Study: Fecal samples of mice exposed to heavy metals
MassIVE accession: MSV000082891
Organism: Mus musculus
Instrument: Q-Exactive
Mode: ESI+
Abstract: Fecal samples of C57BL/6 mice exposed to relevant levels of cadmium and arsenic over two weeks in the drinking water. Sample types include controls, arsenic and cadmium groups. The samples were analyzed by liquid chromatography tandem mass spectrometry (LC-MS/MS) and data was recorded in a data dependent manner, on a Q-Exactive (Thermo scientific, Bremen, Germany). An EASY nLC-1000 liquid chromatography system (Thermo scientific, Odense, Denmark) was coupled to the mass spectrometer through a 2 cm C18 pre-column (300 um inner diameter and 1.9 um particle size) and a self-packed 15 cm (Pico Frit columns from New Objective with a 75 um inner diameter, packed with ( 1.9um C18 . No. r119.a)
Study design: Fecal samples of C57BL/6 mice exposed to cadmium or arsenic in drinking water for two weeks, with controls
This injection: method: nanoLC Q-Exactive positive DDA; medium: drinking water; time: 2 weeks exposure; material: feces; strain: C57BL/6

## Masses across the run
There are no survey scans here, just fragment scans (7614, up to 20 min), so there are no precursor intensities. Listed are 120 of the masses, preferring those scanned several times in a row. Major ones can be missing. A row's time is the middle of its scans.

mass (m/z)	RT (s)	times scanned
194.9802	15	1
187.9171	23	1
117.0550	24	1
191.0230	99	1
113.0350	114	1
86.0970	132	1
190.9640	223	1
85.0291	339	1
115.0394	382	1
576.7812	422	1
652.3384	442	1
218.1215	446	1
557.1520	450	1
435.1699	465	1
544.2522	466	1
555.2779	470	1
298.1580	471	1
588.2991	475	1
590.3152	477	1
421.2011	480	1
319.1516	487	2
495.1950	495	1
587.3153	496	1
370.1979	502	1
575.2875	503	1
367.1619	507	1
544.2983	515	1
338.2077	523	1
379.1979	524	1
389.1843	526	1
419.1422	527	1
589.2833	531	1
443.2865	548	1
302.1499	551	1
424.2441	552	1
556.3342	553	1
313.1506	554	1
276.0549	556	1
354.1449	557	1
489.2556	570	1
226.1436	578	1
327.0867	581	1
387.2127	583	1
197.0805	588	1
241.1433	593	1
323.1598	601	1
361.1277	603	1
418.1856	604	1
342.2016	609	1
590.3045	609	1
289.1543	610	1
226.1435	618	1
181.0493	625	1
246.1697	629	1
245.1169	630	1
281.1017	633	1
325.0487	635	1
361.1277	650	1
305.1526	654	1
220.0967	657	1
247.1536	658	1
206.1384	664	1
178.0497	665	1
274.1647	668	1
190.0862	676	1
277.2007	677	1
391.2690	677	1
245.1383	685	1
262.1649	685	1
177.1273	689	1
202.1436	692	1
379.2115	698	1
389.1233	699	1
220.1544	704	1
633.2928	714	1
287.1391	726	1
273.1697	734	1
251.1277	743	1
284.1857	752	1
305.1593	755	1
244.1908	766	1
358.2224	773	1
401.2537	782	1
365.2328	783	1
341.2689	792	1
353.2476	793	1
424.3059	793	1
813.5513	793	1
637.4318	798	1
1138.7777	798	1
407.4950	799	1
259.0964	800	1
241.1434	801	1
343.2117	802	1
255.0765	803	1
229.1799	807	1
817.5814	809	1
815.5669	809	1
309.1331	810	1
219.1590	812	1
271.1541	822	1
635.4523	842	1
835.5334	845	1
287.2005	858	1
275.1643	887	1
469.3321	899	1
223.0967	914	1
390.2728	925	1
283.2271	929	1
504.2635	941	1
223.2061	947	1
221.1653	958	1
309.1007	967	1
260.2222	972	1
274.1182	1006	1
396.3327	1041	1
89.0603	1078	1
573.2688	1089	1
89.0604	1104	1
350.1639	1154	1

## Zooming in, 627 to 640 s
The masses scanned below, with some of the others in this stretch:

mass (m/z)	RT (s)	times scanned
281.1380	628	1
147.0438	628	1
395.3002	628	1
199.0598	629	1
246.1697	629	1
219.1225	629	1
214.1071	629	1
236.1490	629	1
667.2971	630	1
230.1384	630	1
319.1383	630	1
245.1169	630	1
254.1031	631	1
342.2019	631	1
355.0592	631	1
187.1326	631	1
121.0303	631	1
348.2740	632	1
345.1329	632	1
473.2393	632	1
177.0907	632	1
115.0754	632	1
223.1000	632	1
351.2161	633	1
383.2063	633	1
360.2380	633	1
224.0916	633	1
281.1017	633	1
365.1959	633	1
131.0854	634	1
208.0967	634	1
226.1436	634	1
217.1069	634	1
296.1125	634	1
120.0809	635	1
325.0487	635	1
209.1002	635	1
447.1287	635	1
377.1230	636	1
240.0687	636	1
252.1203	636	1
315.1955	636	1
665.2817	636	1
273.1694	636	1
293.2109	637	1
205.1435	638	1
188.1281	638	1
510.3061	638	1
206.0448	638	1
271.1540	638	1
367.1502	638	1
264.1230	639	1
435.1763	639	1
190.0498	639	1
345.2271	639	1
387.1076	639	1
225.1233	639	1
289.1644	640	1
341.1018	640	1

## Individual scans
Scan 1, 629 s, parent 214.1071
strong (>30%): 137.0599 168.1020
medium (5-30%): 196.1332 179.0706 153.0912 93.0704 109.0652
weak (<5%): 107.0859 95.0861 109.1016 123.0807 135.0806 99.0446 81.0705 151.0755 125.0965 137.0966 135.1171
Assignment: Ion formula C10H16NO4+; adduct and structure open. Confidence 0.95.

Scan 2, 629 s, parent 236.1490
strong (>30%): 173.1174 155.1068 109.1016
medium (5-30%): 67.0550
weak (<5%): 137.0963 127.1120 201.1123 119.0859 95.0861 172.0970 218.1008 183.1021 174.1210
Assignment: Tentatively 2-Hydroxydecanedioic acid, O=C(O)CCCCCCCC(O)C(=O)O (C10H18O5, [M+NH4]+). Confidence 0.53.
Chance of each structure for C10H18O5 [M+NH4]+: 2-Hydroxydecanedioic acid, O=C(O)CCCCCCCC(O)C(=O)O, p=0.53 | other, p=0.47

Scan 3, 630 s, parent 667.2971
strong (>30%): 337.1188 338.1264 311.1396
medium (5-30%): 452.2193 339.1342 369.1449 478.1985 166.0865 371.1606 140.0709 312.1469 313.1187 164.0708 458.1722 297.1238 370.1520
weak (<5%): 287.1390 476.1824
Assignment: Ion C34H43N4O10+, likely [M+H]+ of C34H42N4O10; structure open. Confidence 0.70.

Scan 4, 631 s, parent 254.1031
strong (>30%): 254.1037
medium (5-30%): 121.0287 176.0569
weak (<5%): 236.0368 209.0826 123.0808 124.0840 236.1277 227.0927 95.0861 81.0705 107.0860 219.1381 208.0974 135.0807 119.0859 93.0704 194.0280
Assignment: Formula only (level 4): C12H15NO5, [M+H]+.

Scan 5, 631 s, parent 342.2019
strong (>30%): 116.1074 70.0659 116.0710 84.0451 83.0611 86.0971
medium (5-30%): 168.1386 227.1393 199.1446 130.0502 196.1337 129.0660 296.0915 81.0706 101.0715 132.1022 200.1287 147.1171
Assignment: Ion C16H28N3O5+, likely [M+H]+ of C16H27N3O5; structure open. A better scan would help confirm this. Confidence 0.90.

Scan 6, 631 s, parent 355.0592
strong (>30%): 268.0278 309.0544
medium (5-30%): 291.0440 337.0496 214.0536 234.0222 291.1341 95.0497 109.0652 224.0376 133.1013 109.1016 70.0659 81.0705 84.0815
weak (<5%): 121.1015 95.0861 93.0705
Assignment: Losses from the precursor: H2O to 337.0496, CH2O2 to 309.0544, CH2O2 + H2O to 291.0440. Formula candidates: C14H15N2O7S+, score 0.67; C15H16FN2O3S2+, score 0.32. The first would be C14H14N2O7S as [M+H]+. Under C14H15N2O7S+: fragments: 309.0544 C13H13N2O5S+, 291.0440 C13H11N2O4S+, 268.0278 C11H10NO5S+.

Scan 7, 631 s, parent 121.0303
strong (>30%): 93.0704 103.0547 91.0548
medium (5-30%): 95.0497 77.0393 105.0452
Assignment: Fragments with one fitting formula: 77.0393 C6H5+.

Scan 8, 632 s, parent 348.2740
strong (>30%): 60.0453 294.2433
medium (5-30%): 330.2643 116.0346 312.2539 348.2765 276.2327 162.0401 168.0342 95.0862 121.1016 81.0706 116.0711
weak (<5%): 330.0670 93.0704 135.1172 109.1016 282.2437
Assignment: Assigned product ions: 294.2433 C18H32NO2+, 60.0453 C2H6NO+. Ion formula C18H38NO5+; adduct and structure open. Confidence 1.00.

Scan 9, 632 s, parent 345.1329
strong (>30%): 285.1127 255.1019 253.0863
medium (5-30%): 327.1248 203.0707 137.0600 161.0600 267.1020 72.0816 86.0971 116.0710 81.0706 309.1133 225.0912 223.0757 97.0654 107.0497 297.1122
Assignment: Losses from the precursor: H2O to 327.1248, 2 H2O to 309.1133, C2H4O2 to 285.1127. Fragments with one fitting formula: 116.0710 C5H10NO2+, 97.0654 C6H9O+, 86.0971 C5H12N+, 81.0706 C6H9+, 72.0816 C4H10N+.

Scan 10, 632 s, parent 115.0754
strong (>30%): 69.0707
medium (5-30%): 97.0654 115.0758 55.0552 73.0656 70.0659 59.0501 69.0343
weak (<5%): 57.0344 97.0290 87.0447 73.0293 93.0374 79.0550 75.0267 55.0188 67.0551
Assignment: Losses from the precursor: H2O to 97.0654, C2H2O to 73.0656, CH2O2 to 69.0707, C2H4O2 to 55.0552. Fragments with one fitting formula: 97.0654 C6H9O+, 73.0656 C4H9O+, 70.0659 C4H8N+, 69.0707 C5H9+, 55.0552 C4H7+.

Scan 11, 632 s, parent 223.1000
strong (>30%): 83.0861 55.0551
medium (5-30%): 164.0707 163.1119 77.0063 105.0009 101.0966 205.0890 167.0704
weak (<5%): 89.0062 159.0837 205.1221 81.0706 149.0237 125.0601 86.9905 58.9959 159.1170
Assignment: Ion C9H19O4S+, likely [M+H]+ of C9H18O4S; structure open. Confidence 0.94.

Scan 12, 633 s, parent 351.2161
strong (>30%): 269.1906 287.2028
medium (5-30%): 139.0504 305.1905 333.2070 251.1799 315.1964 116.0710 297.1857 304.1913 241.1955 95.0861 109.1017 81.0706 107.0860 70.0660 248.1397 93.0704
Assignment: Losses from the precursor: H2O to 333.2070, 2 H2O to 315.1964, 3 H2O to 297.1857. Fragments with one fitting formula: 139.0504 C6H7N2O2+, 116.0710 C5H10NO2+, 109.1017 C8H13+, 95.0861 C7H11+, 81.0706 C6H9+.

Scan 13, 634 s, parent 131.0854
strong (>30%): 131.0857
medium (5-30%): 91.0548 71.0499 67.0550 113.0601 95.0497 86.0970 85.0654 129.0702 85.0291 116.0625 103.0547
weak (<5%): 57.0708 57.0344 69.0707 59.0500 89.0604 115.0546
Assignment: Losses from the precursor: C2H4 to 103.0547. Fragments with one fitting formula: 129.0702 C10H9+, 103.0547 C8H7+, 91.0548 C7H7+, 67.0550 C5H7+, 57.0708 C4H9+.

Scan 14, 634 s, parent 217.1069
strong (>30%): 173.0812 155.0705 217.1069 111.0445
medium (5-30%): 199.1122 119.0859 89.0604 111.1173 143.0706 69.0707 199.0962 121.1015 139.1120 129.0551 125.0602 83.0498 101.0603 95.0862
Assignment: Losses from the precursor: H2O to 199.0962. Best ion formula, uncertain: C10H17O5+. Confidence 0.68.
Chance of each structure: Lactone G (AA-DEG), O=C1CCCCC(=O)OCCOCCO1 as [M+H]+, p=0.08 | bis(2-hydroxyethyl) hexanedioate, O=C(CCCCC(=O)OCCO)OCCO as [M+H-H2O]+, p=0.03 | other, p=0.89

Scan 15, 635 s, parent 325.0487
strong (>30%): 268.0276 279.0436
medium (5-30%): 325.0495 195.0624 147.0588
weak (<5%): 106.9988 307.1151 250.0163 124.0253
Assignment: Losses from the precursor: CH2O2 to 279.0436. Formula candidates: C13H13N2O6S+, score 0.90. The first would be C13H12N2O6S as [M+H]+.

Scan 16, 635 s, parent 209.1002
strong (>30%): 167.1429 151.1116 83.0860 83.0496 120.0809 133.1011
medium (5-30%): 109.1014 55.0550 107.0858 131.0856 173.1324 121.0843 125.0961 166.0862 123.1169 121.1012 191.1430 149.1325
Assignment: Best ion formula, uncertain: C11H14NO3+. What was isolated is the M+1 isotope of that ion. Confidence 0.85.

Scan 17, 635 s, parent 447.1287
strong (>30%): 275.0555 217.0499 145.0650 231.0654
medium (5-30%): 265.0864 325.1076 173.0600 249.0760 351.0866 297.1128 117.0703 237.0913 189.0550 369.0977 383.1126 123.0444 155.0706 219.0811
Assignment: Ion C22H23O10+, likely [M+H]+ of C22H22O10; structure open. Confidence 0.97.
Chance of each structure for C22H22O10 [M+H]+: COc1cc(C2c3c(cc(OC)c(O)c3OC)C=C(C(=O)O)C2C(=O)O)cc(OC)c1O, p=0.11 | COc1cc(C=C2C(=O)OC(c3cc(OC)c(O)c(OC)c3)C2C(=O)O)cc(OC)c1O, p=0.09 | COC1=CC(=CC(C(=O)O)C(=Cc2cc(OC)c(O)c(OC)c2)C(=O)O)C=C(OC)C1=O, p=0.05 | other, p=0.75

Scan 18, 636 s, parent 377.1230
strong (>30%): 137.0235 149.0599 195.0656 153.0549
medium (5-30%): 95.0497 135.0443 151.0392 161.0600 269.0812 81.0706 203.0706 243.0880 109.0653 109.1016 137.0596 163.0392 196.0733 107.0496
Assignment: Assigned product ions: 195.0656 C10H11O4+, 153.0549 C8H9O3+, 149.0599 C9H9O2+, 137.0235 C7H5O3+. Ion C19H21O8+, likely [M+H]+ of C19H20O8; structure open. Confidence 0.81.

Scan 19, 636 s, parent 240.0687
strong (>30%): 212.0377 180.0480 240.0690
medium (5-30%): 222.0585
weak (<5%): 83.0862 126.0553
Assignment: Losses from the precursor: C2H4 to 212.0377, C2H4O2 to 180.0480. Formula candidates: C11H14NO3S+, score 0.90. The first would be C11H13NO3S as [M+H]+.

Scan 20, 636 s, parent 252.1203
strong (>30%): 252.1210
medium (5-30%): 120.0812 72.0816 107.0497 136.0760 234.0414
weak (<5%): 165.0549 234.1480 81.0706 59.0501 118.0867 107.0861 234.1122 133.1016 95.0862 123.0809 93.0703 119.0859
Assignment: Best ion formula, uncertain: C11H19NNaO4+. Another ion of the same compound would help confirm this. Confidence 0.58.

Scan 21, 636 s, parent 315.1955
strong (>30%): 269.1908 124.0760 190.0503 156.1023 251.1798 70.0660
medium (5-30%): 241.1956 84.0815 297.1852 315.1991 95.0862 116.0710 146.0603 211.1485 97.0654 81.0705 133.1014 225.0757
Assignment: Losses from the precursor: H2O to 297.1852, CH2O2 to 269.1908, CH2O2 + H2O to 251.1798, C2H2O3 to 241.1956. Fragments with one fitting formula: 97.0654 C6H9O+, 95.0862 C7H11+, 84.0815 C5H10N+, 81.0705 C6H9+, 70.0660 C4H8N+.

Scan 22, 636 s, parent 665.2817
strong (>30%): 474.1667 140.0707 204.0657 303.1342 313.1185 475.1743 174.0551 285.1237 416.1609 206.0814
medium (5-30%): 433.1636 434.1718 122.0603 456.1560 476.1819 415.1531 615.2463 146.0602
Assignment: Best ion formula, uncertain: C34H41N4O10+. Confidence 0.56.

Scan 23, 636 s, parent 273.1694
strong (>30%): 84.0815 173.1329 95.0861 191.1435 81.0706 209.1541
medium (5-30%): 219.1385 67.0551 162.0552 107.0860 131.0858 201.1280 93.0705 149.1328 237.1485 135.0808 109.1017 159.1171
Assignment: Losses from the precursor: 2 H2O to 237.1485, 3 H2O to 219.1385, CH2O2 + H2O to 209.1541. Fragments with one fitting formula: 173.1329 C13H17+, 95.0861 C7H11+, 84.0815 C5H10N+, 81.0706 C6H9+, 67.0551 C5H7+.

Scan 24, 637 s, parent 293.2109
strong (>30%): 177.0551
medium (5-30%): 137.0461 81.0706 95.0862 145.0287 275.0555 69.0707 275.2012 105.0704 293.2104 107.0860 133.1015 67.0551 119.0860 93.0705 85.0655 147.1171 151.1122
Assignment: Losses from the precursor: H2O to 275.2012. Fragment formulas: 275.2012 C18H27O2+, 107.0860 C8H11+, 105.0704 C8H9+, 95.0862 C7H11+, 81.0706 C6H9+, 69.0707 C5H9+. Ion formula C18H29O3+; adduct and structure open. Some main peaks are unassigned, so the spectrum may be mixed.

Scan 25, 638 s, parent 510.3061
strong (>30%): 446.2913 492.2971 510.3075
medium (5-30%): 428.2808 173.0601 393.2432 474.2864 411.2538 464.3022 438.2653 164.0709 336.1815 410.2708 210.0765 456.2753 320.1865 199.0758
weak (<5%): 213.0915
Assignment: Formula only (level 4): ion C27H44NO8+; adduct uncertain.

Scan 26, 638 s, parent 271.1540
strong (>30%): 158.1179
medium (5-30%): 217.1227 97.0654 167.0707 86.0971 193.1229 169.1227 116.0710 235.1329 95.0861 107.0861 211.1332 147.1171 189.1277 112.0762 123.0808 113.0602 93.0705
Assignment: Losses from the precursor: 2 H2O to 235.1329, 3 H2O to 217.1227, C2H4O2 to 211.1332. Fragments with one fitting formula: 147.1171 C11H15+, 107.0861 C8H11+, 97.0654 C6H9O+, 95.0861 C7H11+, 86.0971 C5H12N+. Formula candidates: C8H24N4O4P+, score 0.29.

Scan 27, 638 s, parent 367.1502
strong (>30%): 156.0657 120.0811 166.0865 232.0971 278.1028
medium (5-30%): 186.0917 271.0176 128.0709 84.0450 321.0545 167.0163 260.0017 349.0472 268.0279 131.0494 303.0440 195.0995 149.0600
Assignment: Ion C17H23N2O7+, likely [M+H]+ of C17H22N2O7; structure open. Confidence 0.91. Likely class: Carboxylic acids and derivatives.
Chance of each structure for C17H22N2O7 [M+H]+: CC(NC(CCC(=O)NC(Cc1ccccc1)C(=O)O)C(=O)O)C(=O)O (in silico), p=0.17 | other, p=0.83

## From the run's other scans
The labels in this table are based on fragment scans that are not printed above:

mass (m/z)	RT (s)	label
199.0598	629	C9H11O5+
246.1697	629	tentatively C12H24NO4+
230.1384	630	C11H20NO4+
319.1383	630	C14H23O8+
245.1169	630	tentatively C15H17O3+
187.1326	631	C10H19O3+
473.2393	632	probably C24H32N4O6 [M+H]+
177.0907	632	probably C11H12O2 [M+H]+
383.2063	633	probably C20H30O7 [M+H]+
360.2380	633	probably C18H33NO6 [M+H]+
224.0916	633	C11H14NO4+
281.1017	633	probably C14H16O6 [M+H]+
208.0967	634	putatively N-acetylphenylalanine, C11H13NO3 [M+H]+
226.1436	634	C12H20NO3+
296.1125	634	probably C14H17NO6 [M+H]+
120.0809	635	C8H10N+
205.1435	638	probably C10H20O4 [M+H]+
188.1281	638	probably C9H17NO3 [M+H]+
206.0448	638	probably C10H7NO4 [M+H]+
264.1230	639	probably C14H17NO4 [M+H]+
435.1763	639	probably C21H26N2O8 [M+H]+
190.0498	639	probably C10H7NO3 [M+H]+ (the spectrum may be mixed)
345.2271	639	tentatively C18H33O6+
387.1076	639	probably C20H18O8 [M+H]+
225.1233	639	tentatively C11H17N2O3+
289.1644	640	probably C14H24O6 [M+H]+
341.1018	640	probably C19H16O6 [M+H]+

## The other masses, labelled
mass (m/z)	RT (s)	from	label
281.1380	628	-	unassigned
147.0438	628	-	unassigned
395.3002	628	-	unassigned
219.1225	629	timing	probably [M+H]+ of the molecule that gives 236.1490 (tentatively 2-Hydroxydecanedioic acid)
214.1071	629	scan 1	C10H16NO4+
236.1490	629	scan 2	tentatively 2-Hydroxydecanedioic acid, C10H18O5 [M+NH4]+
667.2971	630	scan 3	probably C34H42N4O10 [M+H]+
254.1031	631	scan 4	probably C12H15NO5 [M+H]+
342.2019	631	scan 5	probably C16H27N3O5 [M+H]+
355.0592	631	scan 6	unassigned
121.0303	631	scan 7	unassigned
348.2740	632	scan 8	C18H38NO5+
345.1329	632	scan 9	unassigned
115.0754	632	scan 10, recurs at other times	unassigned (perhaps background, or a peak's tail)
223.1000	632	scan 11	probably C9H18O4S [M+H]+
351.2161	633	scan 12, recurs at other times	unassigned (perhaps background, or a peak's tail)
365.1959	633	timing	probably [M+H-H2O]+ of the molecule that gives 383.2063 (C20H30O7)
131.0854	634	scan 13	unassigned
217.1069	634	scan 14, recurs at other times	tentatively C10H17O5+ (perhaps background, or a peak's tail)
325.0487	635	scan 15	unassigned
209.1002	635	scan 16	perhaps an isotope peak of C11H14NO3+
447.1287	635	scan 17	probably C22H22O10 [M+H]+
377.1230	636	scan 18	probably C19H20O8 [M+H]+
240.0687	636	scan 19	unassigned
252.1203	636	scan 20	tentatively C11H19NNaO4+
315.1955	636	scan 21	unassigned
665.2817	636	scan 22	tentatively C34H41N4O10+
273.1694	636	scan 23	unassigned
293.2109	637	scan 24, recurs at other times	probably C18H29O3+ (the spectrum may be mixed) (perhaps background, or a peak's tail)
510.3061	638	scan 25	C27H44NO8+
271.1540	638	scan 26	unassigned
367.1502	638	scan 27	probably C17H22N2O7 [M+H]+

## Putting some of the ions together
- At 629 s, 2 masses probably come from one molecule, tentatively 2-Hydroxydecanedioic acid (C10H18O5): 236.1490 [M+NH4]+ and 219.1225 [M+H]+.
- At 633 s, 2 masses probably come from one molecule, C20H30O7: 383.2063 [M+H]+ and 365.1959 [M+H-H2O]+.